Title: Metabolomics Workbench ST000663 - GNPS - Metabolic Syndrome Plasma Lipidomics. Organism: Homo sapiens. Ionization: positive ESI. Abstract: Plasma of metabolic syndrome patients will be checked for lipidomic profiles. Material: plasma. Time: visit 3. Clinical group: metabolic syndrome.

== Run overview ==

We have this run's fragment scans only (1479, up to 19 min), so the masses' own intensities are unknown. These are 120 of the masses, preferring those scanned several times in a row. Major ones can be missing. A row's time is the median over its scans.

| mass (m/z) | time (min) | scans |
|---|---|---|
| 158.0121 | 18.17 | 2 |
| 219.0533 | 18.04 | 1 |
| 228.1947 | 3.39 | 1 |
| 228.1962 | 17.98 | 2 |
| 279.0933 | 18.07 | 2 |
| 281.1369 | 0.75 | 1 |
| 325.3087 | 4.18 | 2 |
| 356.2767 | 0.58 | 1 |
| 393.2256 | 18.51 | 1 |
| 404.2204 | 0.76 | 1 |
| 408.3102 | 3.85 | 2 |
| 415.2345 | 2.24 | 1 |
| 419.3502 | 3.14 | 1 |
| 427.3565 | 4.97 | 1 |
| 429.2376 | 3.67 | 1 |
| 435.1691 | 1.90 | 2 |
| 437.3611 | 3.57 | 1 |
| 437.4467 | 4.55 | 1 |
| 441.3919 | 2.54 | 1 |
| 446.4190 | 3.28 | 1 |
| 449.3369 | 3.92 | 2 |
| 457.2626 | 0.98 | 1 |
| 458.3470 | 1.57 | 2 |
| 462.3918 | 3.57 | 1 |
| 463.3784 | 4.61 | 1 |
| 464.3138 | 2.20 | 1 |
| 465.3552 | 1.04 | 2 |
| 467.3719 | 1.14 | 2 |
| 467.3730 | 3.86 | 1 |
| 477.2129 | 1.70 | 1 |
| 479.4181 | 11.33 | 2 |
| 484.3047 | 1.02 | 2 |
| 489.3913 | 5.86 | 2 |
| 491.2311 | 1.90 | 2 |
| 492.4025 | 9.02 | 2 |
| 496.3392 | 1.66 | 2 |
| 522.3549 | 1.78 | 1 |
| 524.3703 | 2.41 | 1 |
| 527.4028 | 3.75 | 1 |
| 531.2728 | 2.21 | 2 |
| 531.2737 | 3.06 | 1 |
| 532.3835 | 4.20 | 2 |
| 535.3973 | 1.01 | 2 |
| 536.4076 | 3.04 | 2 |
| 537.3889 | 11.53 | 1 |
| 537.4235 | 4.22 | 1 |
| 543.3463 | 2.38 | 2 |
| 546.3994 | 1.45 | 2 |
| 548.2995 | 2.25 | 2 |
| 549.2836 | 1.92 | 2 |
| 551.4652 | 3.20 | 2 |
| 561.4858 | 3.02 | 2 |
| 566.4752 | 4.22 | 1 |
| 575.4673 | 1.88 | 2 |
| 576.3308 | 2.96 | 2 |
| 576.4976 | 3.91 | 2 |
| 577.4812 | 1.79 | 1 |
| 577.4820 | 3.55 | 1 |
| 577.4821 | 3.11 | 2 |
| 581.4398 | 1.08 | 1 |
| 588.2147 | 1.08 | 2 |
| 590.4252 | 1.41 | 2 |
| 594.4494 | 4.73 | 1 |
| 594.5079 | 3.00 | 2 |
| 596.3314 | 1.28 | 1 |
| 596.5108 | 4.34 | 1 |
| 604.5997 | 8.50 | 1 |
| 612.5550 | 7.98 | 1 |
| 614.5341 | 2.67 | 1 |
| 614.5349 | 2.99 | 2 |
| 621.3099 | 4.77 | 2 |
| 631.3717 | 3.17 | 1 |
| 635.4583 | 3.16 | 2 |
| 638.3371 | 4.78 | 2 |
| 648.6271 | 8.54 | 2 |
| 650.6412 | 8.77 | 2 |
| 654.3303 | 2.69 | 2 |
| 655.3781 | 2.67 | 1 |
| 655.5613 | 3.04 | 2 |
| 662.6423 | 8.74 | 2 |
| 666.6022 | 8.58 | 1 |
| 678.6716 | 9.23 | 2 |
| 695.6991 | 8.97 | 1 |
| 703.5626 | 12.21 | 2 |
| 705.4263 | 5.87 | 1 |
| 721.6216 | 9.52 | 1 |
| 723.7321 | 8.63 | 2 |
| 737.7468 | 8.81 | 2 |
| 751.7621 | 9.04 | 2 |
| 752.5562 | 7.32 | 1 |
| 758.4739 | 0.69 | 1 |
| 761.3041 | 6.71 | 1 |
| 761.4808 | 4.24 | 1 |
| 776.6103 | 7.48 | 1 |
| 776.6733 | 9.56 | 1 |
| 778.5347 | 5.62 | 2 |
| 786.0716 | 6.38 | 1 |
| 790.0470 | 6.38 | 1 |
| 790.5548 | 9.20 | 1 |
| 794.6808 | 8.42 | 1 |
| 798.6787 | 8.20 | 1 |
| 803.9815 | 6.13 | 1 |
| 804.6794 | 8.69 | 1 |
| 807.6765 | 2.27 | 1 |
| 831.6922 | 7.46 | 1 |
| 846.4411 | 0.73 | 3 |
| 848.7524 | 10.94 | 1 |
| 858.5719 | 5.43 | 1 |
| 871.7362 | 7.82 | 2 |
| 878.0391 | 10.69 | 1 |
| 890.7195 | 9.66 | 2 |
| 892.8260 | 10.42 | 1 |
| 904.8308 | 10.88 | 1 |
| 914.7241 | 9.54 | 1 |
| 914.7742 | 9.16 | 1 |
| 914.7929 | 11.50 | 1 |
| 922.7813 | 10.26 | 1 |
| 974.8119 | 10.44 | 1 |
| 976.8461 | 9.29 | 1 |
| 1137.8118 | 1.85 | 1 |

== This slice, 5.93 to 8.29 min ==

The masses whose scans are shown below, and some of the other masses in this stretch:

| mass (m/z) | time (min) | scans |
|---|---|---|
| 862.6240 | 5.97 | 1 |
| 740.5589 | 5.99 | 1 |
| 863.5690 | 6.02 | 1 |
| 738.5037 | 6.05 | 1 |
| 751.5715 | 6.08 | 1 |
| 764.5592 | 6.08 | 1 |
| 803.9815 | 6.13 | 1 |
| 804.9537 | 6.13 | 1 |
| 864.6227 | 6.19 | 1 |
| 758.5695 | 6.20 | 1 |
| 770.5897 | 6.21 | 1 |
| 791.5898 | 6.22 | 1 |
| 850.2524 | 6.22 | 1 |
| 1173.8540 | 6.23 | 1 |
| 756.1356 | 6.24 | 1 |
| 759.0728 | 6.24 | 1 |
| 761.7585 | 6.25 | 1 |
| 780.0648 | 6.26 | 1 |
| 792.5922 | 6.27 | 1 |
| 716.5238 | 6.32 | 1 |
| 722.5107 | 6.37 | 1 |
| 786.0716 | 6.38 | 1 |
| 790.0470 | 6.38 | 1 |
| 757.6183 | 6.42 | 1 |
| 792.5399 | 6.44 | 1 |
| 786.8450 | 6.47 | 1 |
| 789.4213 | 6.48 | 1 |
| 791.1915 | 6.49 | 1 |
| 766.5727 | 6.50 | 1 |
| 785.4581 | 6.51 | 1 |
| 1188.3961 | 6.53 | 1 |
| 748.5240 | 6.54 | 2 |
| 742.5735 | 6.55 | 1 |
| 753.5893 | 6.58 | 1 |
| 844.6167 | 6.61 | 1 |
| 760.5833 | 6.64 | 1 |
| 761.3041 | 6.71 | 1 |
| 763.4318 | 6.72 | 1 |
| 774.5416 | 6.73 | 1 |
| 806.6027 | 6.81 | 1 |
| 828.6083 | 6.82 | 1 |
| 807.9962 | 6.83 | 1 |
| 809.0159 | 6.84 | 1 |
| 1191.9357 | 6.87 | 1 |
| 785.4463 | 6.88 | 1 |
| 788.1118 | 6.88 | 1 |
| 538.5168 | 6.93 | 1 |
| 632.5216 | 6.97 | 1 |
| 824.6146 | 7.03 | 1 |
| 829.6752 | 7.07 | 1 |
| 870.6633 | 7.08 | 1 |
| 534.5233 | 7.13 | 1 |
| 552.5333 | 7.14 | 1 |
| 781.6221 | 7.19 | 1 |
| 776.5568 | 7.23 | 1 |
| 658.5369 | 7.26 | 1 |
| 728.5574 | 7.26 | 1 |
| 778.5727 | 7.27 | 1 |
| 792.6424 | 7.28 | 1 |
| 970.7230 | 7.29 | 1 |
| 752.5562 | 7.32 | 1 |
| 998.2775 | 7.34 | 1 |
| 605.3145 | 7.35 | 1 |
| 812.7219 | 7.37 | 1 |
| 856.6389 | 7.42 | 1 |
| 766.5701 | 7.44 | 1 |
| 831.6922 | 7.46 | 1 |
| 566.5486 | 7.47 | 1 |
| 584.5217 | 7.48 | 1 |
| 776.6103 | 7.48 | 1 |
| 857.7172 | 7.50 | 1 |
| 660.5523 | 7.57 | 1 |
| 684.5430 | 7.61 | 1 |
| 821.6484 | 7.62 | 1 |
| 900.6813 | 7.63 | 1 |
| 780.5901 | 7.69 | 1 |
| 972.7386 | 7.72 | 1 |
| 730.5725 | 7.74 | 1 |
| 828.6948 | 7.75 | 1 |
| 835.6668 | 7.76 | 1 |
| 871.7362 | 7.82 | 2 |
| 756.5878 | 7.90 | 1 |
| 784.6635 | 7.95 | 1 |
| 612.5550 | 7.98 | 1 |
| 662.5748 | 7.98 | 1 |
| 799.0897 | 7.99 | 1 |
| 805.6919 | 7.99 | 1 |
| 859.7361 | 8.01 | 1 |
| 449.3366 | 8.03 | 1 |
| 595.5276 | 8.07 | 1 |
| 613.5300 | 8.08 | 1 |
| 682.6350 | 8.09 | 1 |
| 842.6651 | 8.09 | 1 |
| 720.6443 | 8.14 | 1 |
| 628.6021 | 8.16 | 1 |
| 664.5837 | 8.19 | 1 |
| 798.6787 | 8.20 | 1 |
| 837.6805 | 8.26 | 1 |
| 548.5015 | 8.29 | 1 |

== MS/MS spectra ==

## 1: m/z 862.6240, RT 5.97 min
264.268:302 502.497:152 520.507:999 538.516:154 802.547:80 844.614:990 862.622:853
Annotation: Lipid Hex2Cer 18:1;O2/16:0 (C46H87NO13, [M+H]+), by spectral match.
Peaks:
- 862.622 C46H88NO13+ (precursor)
- 538.516 C34H68NO3+
- 520.507 C34H66NO2+
- 502.497 C34H64NO+
- 264.268 C18H34N+

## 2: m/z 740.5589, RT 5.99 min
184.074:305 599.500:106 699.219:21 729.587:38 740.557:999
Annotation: [M+H]+ of PC O-34:4, C42H78NO7P (rule-based lipid annotation).
Peaks:
- 740.557 C42H79NO7P+ (precursor)
- 599.500 C39H67O4+
- 184.074 C5H15NO4P+

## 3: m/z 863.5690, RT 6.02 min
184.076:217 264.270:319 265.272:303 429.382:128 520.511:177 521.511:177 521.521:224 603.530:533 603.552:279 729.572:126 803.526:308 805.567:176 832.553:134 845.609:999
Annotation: Ion formula probably C45H84O13P+.

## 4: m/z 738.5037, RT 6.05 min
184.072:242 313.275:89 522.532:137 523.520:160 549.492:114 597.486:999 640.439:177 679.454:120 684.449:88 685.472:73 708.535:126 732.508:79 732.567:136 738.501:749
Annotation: Ion formula C41H73NO8P+; adduct and structure open. Estimated probability 0.97.
Peaks:
- 738.501 C41H73NO8P+ (precursor)
- 679.454 C38H66NO7P+•
- 597.486 C39H65O4+ (loss of C2H8NO4P)
- 549.492 C38H63NO+•
- 313.275 C19H37O3+
- 184.072 C5H15NO4P+

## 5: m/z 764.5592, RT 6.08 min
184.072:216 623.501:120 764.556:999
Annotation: Lipid: PC O-36:6 (C44H78NO7P, [M+H]+).
Peaks:
- 764.556 C44H79NO7P+ (precursor)
- 184.072 C5H15NO4P+

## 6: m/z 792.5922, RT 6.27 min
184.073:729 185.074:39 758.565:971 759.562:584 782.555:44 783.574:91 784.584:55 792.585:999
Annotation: Probably PC O-38:6, C46H82NO7P, as [M+H]+. Estimated probability 0.87.
Peaks:
- 792.585 C46H83NO7P+ (precursor)
- 758.565 C46H79O6P+•
- 184.073 C5H15NO4P+

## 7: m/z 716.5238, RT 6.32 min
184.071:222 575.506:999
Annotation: Ion formula probably C39H75NO8P+. Estimated probability 0.65.
Peaks:
- 575.506 C37H67O4+ (loss of C2H8NO4P)

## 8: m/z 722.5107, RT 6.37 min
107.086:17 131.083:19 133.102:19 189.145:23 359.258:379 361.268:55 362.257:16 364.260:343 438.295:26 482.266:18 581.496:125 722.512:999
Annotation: Ion C41H73NO7P+, likely [M+H]+ of C41H72NO7P; structure open. Estimated probability 0.98. Likely class: Glycerophospholipids.
Peaks:
- 722.512 C41H73NO7P+ (precursor)
- 581.496 C39H65O3+ (loss of C2H8NO4P)
- 482.266 C25H41NO6P+
- 438.295 C21H45NO6P+
- 364.260 C18H39NO4P+
- 359.258 C23H35O3+
- 107.086 C8H11+

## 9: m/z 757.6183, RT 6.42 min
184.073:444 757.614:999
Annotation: sphingomyelin; SM 38:2;O2; C43H85N2O6P; [M+H]+.
Peaks:
- 757.614 C43H86N2O6P+ (precursor)
- 184.073 C5H15NO4P+

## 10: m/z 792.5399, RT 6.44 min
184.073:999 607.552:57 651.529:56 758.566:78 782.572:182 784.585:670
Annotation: Ion formula probably C45H77NO8P+. The selected precursor is its M+2 isotope peak. Estimated probability 0.64.

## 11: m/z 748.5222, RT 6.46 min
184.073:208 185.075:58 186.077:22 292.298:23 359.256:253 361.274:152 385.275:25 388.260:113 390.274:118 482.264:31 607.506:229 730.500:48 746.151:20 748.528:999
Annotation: Ion formula C43H75NO7P+; adduct and structure open. Estimated probability 1.00.
Peaks:
- 748.528 C43H75NO7P+ (precursor)
- 482.264 C25H41NO6P+
- 390.274 C20H41NO4P+
- 385.275 C25H37O3+
- 361.274 C23H37O3+
- 359.256 C23H35O3+
- 292.298 C20H38N+
- 184.073 C5H15NO4P+

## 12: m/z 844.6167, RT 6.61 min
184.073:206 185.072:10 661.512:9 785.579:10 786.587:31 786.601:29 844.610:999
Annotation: Level 3: PC O-42:8 | C50H86NO7P | [M+H]+.
Peaks:
- 786.587 C48H83O6P+•
- 785.579 C48H82O6P+ (loss of C2H5NO)
- 661.512 C37H74O7P+ (loss of C13H13N)
- 184.073 C5H15NO4P+

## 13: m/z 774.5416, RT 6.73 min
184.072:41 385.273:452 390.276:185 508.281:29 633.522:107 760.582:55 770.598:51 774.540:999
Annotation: Ion formula C45H77NO7P+; adduct and structure open. Estimated probability 1.00.
Peaks:
- 774.540 C45H77NO7P+ (precursor)
- 508.281 C27H43NO6P+

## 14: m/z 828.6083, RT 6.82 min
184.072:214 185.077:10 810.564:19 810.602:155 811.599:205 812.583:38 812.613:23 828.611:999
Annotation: A weak lead: PC 38:3;O, C46H86NO9P, [M+H]+. Estimated probability 0.66.
Peaks:
- 828.611 C46H87NO9P+ (precursor)
- 812.583 C45H83NO9P+ (loss of CH4)
- 810.602 C46H85NO8P+ (loss of H2O)

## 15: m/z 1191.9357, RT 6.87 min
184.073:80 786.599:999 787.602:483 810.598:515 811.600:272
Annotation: A weak lead: PE 68:11, C73H124NO8P, [M+NH4]+. Estimated probability 0.63.
Peaks:
- 810.598 C46H85NO8P+
- 184.073 C5H15NO4P+

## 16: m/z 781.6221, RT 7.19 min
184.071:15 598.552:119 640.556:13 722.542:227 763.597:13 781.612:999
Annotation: Ion C43H87N2NaO6P+, likely [M+Na]+ of C43H87N2O6P; structure open. Estimated probability 0.89. Likely class: Sphingolipids.
Peaks:
- 781.612 C43H87N2NaO6P+ (precursor)
- 722.542 C40H78NNaO6P+ (loss of C3H9N)

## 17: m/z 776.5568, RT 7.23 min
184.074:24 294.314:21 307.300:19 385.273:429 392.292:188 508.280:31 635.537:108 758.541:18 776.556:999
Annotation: Ion formula C45H79NO7P+; adduct and structure open. Estimated probability 1.00.
Peaks:
- 776.556 C45H79NO7P+ (precursor)
- 508.280 C27H43NO6P+
- 307.300 C21H39O+
- 294.314 C20H40N+
- 184.074 C5H15NO4P+

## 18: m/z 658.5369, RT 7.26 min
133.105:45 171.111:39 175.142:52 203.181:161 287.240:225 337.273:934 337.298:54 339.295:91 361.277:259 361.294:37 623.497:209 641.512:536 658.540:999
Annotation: Ion formula C41H72NO5+; adduct and structure open. Estimated probability 1.00.
Peaks:
- 658.540 C41H72NO5+ (precursor)
- 641.512 C41H69O5+ (loss of NH3)
- 361.294 C20H41O5+
- 361.277 C26H35N+•
- 337.273 C21H37O3+
- 203.181 C15H23+

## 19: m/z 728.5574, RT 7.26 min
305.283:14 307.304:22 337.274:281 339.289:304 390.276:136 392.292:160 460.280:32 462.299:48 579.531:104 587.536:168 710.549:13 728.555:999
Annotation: Ion C41H79NO7P+, likely [M+H]+ of C41H78NO7P; structure open. Estimated probability 0.97.
Peaks:
- 728.555 C41H79NO7P+ (precursor)
- 710.549 C41H77NO6P+ (loss of H2O)
- 587.536 C39H71O3+ (loss of C2H8NO4P)
- 579.531 C37H71O4+ (loss of C4H8NO3P)
- 462.299 C23H45NO6P+
- 460.280 C23H43NO6P+
- 339.289 C21H39O3+
- 337.274 C21H37O3+
- 305.283 C21H37O+

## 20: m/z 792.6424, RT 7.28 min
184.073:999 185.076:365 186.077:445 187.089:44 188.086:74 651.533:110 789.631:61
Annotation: A weak lead: PC O-36:0;O, C44H90NO8P, [M+H]+. Estimated probability 0.66.
Peaks:
- 651.533 C36H76O7P+ (loss of C8H15NO)
- 186.077 C8H12NO4+
- 184.073 C5H15NO4P+

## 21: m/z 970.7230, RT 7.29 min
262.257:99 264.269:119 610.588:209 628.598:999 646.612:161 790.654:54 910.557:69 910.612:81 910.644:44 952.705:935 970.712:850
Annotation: Ion C54H100NO13+, likely [M+H]+ of C54H99NO13; structure open. Estimated probability 0.99.
Peaks:
- 970.712 C54H100NO13+ (precursor)
- 952.705 C54H98NO12+ (loss of H2O)
- 790.654 C48H88NO7+ (loss of C6H12O6)
- 646.612 C42H80NO3+
- 264.269 C18H34N+

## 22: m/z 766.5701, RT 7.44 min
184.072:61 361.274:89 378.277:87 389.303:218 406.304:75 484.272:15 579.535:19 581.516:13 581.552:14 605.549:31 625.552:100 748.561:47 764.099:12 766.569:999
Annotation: Ion formula C44H81NO7P+; adduct and structure open. Estimated probability 0.99.
Peaks:
- 766.569 C44H81NO7P+ (precursor)
- 748.561 C44H79NO6P+ (loss of H2O)
- 625.552 C42H73O3+ (loss of C2H8NO4P)
- 605.549 C39H73O4+ (loss of C5H8NO3P)
- 581.552 C37H73O4+ (loss of C7H8NO3P)
- 579.535 C37H71O4+ (loss of C7H10NO3P)
- 389.303 C25H41O3+
- 361.274 C23H37O3+

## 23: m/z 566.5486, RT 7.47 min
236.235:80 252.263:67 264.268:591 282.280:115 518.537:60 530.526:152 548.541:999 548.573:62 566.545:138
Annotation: [M+H]+ of Cer 18:1;O2/18:0, C36H71NO3 (rule-based lipid annotation). Double-bond positions are not determined.
Peaks:
- 566.545 C36H72NO3+ (precursor)
- 548.541 C36H70NO2+ (loss of H2O)
- 530.526 C36H68NO+ (loss of 2 H2O)
- 282.280 C18H36NO+
- 264.268 C18H34N+

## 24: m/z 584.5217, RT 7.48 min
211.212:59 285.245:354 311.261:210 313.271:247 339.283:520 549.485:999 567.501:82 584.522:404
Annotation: Ion formula C35H70NO5+; adduct and structure open. Estimated probability 1.00.
Peaks:
- 584.522 C35H70NO5+ (precursor)
- 567.501 C35H67O5+ (loss of NH3)
- 549.485 C35H65O4+ (loss of H2O + NH3)
- 311.261 C22H33N+•
- 285.245 C20H31N+•

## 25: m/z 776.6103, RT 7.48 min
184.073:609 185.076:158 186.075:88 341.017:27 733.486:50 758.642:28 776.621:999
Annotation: Fragments are those of a phosphatidylcholine. Mass fits PC 35:0, C43H86NO8P, as [M+H]+.
Peaks:
- 776.621 C43H87NO8P+ (precursor)
- 184.073 C5H15NO4P+

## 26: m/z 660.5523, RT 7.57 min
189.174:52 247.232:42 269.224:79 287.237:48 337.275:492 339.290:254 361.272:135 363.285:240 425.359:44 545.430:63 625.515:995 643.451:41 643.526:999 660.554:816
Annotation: DG 38:5, C41H70O5, [M+NH4]+; diacylglycerol by its class-specific fragments.
Peaks:
- 660.554 C41H74NO5+ (precursor)
- 643.526 C41H71O5+ (loss of NH3)
- 625.515 C41H69O4+ (loss of H2O + NH3)
- 425.359 C26H49O4+
- 361.272 C23H37O3+
- 339.290 C21H39O3+
- 337.275 C21H37O3+
- 287.237 C20H31O+

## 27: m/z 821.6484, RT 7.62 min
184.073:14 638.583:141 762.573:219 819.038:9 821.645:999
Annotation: Ion C46H91N2NaO6P+, likely [M+Na]+ of C46H91N2O6P; structure open. Estimated probability 0.98.
Peaks:
- 821.645 C46H91N2NaO6P+ (precursor)
- 762.573 C43H82NNaO6P+ (loss of C3H9N)

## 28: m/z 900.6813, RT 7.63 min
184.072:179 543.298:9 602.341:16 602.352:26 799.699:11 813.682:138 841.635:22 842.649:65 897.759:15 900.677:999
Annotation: Ion C54H95NO7P+, likely [M+H]+ of C54H94NO7P; structure open. This scan alone may not settle the call. Estimated probability 0.73.
Peaks:
- 900.677 C54H95NO7P+ (precursor)
- 842.649 C52H91O6P+•
- 841.635 C51H88NO6P+•
- 184.072 C5H15NO4P+

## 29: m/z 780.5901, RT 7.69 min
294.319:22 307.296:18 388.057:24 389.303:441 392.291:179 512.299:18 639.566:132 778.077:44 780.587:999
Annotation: A weak lead: PE O-40:5, C45H82NO7P, [M+H]+. Estimated probability 0.52.
Peaks:
- 780.587 C45H83NO7P+ (precursor)
- 392.291 C20H43NO4P+
- 389.303 C25H41O3+

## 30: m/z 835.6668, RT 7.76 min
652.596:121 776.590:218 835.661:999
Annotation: Lipid SM 42:2;O2 (C47H93N2O6P, [M+Na]+); chains and positions are not fixed. Estimated probability 0.96.
Peaks:
- 835.661 C47H93N2NaO6P+ (precursor)
- 776.590 C44H84NNaO6P+ (loss of C3H9N)

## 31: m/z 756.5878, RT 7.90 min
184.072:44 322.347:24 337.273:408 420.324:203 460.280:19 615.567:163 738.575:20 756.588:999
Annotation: Ion formula C43H83NO7P+; adduct and structure open. Estimated probability 1.00. Likely class: Glycerophospholipids.
Peaks:
- 756.588 C43H83NO7P+ (precursor)
- 738.575 C43H81NO6P+ (loss of H2O)
- 615.567 C41H75O3+ (loss of C2H8NO4P)
- 460.280 C23H43NO6P+
- 420.324 C22H47NO4P+
- 337.273 C21H37O3+
- 322.347 C22H44N+
- 184.072 C5H15NO4P+

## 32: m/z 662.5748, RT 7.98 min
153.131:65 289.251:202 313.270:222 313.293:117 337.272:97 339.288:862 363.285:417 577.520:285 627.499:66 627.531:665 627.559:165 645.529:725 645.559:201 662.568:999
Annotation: Ion formula probably C41H76NO5+.
Peaks:
- 662.568 C41H76NO5+ (precursor)
- 627.559 C41H73NO3+•
- 627.531 C41H71O4+ (loss of H2O + NH3)
- 577.520 C37H69O4+ (loss of C4H7NO)
- 339.288 C21H39O3+
- 337.272 C21H37O3+
- 289.251 C20H33O+

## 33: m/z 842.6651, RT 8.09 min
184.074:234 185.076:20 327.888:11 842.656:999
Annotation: PC 40:2, C48H92NO8P, [M+H]+; phosphatidylcholine by its class-specific fragments. Only the total of carbons and double bonds is known.
Peaks:
- 842.656 C48H93NO8P+ (precursor)
- 184.074 C5H15NO4P+

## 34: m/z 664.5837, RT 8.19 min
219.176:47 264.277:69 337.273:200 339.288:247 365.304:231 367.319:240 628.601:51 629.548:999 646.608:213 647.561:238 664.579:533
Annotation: Level 3: DG 38:3 | C41H74O5 | [M+NH4]+.
Peaks:
- 664.579 C41H78NO5+ (precursor)
- 647.561 C41H75O5+ (loss of NH3)
- 629.548 C41H73O4+ (loss of H2O + NH3)
- 367.319 C23H43O3+
- 365.304 C23H41O3+
- 339.288 C21H39O3+
- 337.273 C21H37O3+

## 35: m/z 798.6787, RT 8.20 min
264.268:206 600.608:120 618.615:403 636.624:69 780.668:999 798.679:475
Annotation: Ion C47H92NO8+, likely [M+H]+ of C47H91NO8; structure open. Estimated probability 1.00. Likely class: Sphingolipids.
Peaks:
- 798.679 C47H92NO8+ (precursor)
- 780.668 C47H90NO7+ (loss of H2O)
- 636.624 C41H82NO3+ (loss of C6H10O5)
- 618.615 C41H80NO2+ (loss of C6H12O6)
- 600.608 C41H78NO+ (loss of C6H14O7)
- 264.268 C18H34N+

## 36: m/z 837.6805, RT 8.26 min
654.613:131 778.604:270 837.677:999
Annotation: Lipid SM 42:1;O2 (C47H95N2O6P, [M+Na]+); chains and positions are not fixed. Estimated probability 0.94.
Peaks:
- 837.677 C47H95N2NaO6P+ (precursor)
- 778.604 C44H86NNaO6P+ (loss of C3H9N)

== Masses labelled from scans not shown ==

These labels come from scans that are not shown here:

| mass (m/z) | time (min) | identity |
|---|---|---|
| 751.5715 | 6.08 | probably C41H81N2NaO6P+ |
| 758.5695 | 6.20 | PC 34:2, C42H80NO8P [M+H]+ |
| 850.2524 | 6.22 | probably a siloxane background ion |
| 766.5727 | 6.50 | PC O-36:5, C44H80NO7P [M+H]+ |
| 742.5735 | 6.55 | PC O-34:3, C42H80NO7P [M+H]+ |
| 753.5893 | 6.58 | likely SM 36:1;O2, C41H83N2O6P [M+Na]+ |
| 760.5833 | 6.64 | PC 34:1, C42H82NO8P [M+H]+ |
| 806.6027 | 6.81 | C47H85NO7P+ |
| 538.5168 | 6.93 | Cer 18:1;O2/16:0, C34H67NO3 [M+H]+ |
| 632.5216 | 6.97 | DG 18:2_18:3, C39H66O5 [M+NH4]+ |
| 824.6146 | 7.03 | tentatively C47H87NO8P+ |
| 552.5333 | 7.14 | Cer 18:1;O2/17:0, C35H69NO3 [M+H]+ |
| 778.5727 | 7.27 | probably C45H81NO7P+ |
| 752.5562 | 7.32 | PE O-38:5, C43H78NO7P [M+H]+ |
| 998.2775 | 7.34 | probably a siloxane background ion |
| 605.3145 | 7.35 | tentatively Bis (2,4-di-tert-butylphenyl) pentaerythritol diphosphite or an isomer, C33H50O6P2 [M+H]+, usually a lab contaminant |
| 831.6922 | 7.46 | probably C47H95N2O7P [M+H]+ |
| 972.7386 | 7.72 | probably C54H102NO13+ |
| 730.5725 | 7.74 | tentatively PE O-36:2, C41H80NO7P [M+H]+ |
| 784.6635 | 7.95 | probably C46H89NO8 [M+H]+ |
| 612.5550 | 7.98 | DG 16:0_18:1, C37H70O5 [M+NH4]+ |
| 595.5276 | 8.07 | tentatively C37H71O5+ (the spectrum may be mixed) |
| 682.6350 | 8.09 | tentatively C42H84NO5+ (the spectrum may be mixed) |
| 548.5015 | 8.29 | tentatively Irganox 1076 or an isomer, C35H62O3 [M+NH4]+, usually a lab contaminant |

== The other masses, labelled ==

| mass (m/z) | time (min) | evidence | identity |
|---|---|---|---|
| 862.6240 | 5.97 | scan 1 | putatively Hex2Cer 18:1;O2/16:0, C46H87NO13 [M+H]+ |
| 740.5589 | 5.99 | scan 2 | PC O-34:4, C42H78NO7P [M+H]+ |
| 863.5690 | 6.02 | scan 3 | tentatively C45H84O13P+ |
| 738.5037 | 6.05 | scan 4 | C41H73NO8P+ |
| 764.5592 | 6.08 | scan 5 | PC O-36:6, C44H78NO7P [M+H]+ |
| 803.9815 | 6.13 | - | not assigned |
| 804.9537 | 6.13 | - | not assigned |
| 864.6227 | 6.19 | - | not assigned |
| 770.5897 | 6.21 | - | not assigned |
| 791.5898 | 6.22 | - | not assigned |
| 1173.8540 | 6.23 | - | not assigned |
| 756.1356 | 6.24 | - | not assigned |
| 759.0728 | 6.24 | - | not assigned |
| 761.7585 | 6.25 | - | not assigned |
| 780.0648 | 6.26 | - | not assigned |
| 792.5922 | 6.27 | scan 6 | likely PC O-38:6, C46H82NO7P [M+H]+ |
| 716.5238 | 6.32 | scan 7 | tentatively C39H75NO8P+ |
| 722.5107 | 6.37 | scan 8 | probably C41H72NO7P [M+H]+ |
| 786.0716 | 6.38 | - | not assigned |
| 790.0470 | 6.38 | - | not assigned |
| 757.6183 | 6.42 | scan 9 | SM 38:2;O2, C43H85N2O6P [M+H]+ |
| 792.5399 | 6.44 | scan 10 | perhaps an isotope peak of C45H77NO8P+ |
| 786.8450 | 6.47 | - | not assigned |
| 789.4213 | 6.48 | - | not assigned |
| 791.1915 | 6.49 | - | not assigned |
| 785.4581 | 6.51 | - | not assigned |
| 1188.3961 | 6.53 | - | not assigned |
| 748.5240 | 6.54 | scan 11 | C43H75NO7P+ |
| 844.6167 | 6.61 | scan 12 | PC O-42:8, C50H86NO7P [M+H]+ |
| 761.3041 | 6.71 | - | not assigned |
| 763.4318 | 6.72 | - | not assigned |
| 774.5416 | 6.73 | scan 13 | C45H77NO7P+ |
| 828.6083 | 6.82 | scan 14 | tentatively PC 38:3;O, C46H86NO9P [M+H]+ |
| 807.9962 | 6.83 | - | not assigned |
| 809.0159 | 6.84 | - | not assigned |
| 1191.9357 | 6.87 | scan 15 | tentatively PE 68:11, C73H124NO8P [M+NH4]+ |
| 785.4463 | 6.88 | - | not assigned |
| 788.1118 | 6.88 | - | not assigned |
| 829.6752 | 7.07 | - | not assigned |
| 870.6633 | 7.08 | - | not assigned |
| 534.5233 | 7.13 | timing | probably [M+H-H2O]+ of the molecule that gives 552.5333 (Cer 18:1;O2/17:0) |
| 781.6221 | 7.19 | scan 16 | probably C43H87N2O6P [M+Na]+ |
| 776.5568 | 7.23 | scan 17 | C45H79NO7P+ |
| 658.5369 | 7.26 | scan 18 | C41H72NO5+ |
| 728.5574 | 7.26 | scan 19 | probably C41H78NO7P [M+H]+ |
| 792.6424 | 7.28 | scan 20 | tentatively PC O-36:0;O, C44H90NO8P [M+H]+ |
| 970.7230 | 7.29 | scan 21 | probably C54H99NO13 [M+H]+ |
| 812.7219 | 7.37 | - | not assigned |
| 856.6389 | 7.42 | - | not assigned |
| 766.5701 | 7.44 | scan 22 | C44H81NO7P+ |
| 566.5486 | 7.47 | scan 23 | Cer 18:1;O2/18:0, C36H71NO3 [M+H]+ |
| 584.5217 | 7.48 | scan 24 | C35H70NO5+ |
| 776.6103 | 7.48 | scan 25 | PC 35:0, C43H86NO8P [M+H]+ |
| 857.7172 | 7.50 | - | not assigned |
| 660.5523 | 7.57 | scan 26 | DG 38:5, C41H70O5 [M+NH4]+ |
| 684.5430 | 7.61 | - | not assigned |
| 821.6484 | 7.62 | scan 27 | probably C46H91N2O6P [M+Na]+ |
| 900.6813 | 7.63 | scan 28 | probably C54H94NO7P [M+H]+ |
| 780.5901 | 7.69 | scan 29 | tentatively PE O-40:5, C45H82NO7P [M+H]+ |
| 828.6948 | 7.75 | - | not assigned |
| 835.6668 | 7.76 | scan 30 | SM 42:2;O2, C47H93N2O6P [M+Na]+ |
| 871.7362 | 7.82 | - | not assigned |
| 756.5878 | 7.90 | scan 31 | C43H83NO7P+ |
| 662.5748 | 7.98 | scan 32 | tentatively C41H76NO5+ |
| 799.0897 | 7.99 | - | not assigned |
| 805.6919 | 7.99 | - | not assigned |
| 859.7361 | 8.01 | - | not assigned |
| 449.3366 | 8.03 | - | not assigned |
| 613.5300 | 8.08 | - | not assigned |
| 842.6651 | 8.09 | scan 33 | PC 40:2, C48H92NO8P [M+H]+ |
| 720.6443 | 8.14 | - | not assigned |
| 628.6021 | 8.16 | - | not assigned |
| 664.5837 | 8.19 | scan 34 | DG 38:3, C41H74O5 [M+NH4]+ |
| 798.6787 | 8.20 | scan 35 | probably C47H91NO8 [M+H]+ |
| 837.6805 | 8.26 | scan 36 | SM 42:1;O2, C47H95N2O6P [M+Na]+ |

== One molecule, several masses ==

- At 7.14 min, 2 masses probably come from one molecule, Cer 18:1;O2/17:0 (C35H69NO3): 552.5333 [M+H]+ and 534.5233 [M+H-H2O]+.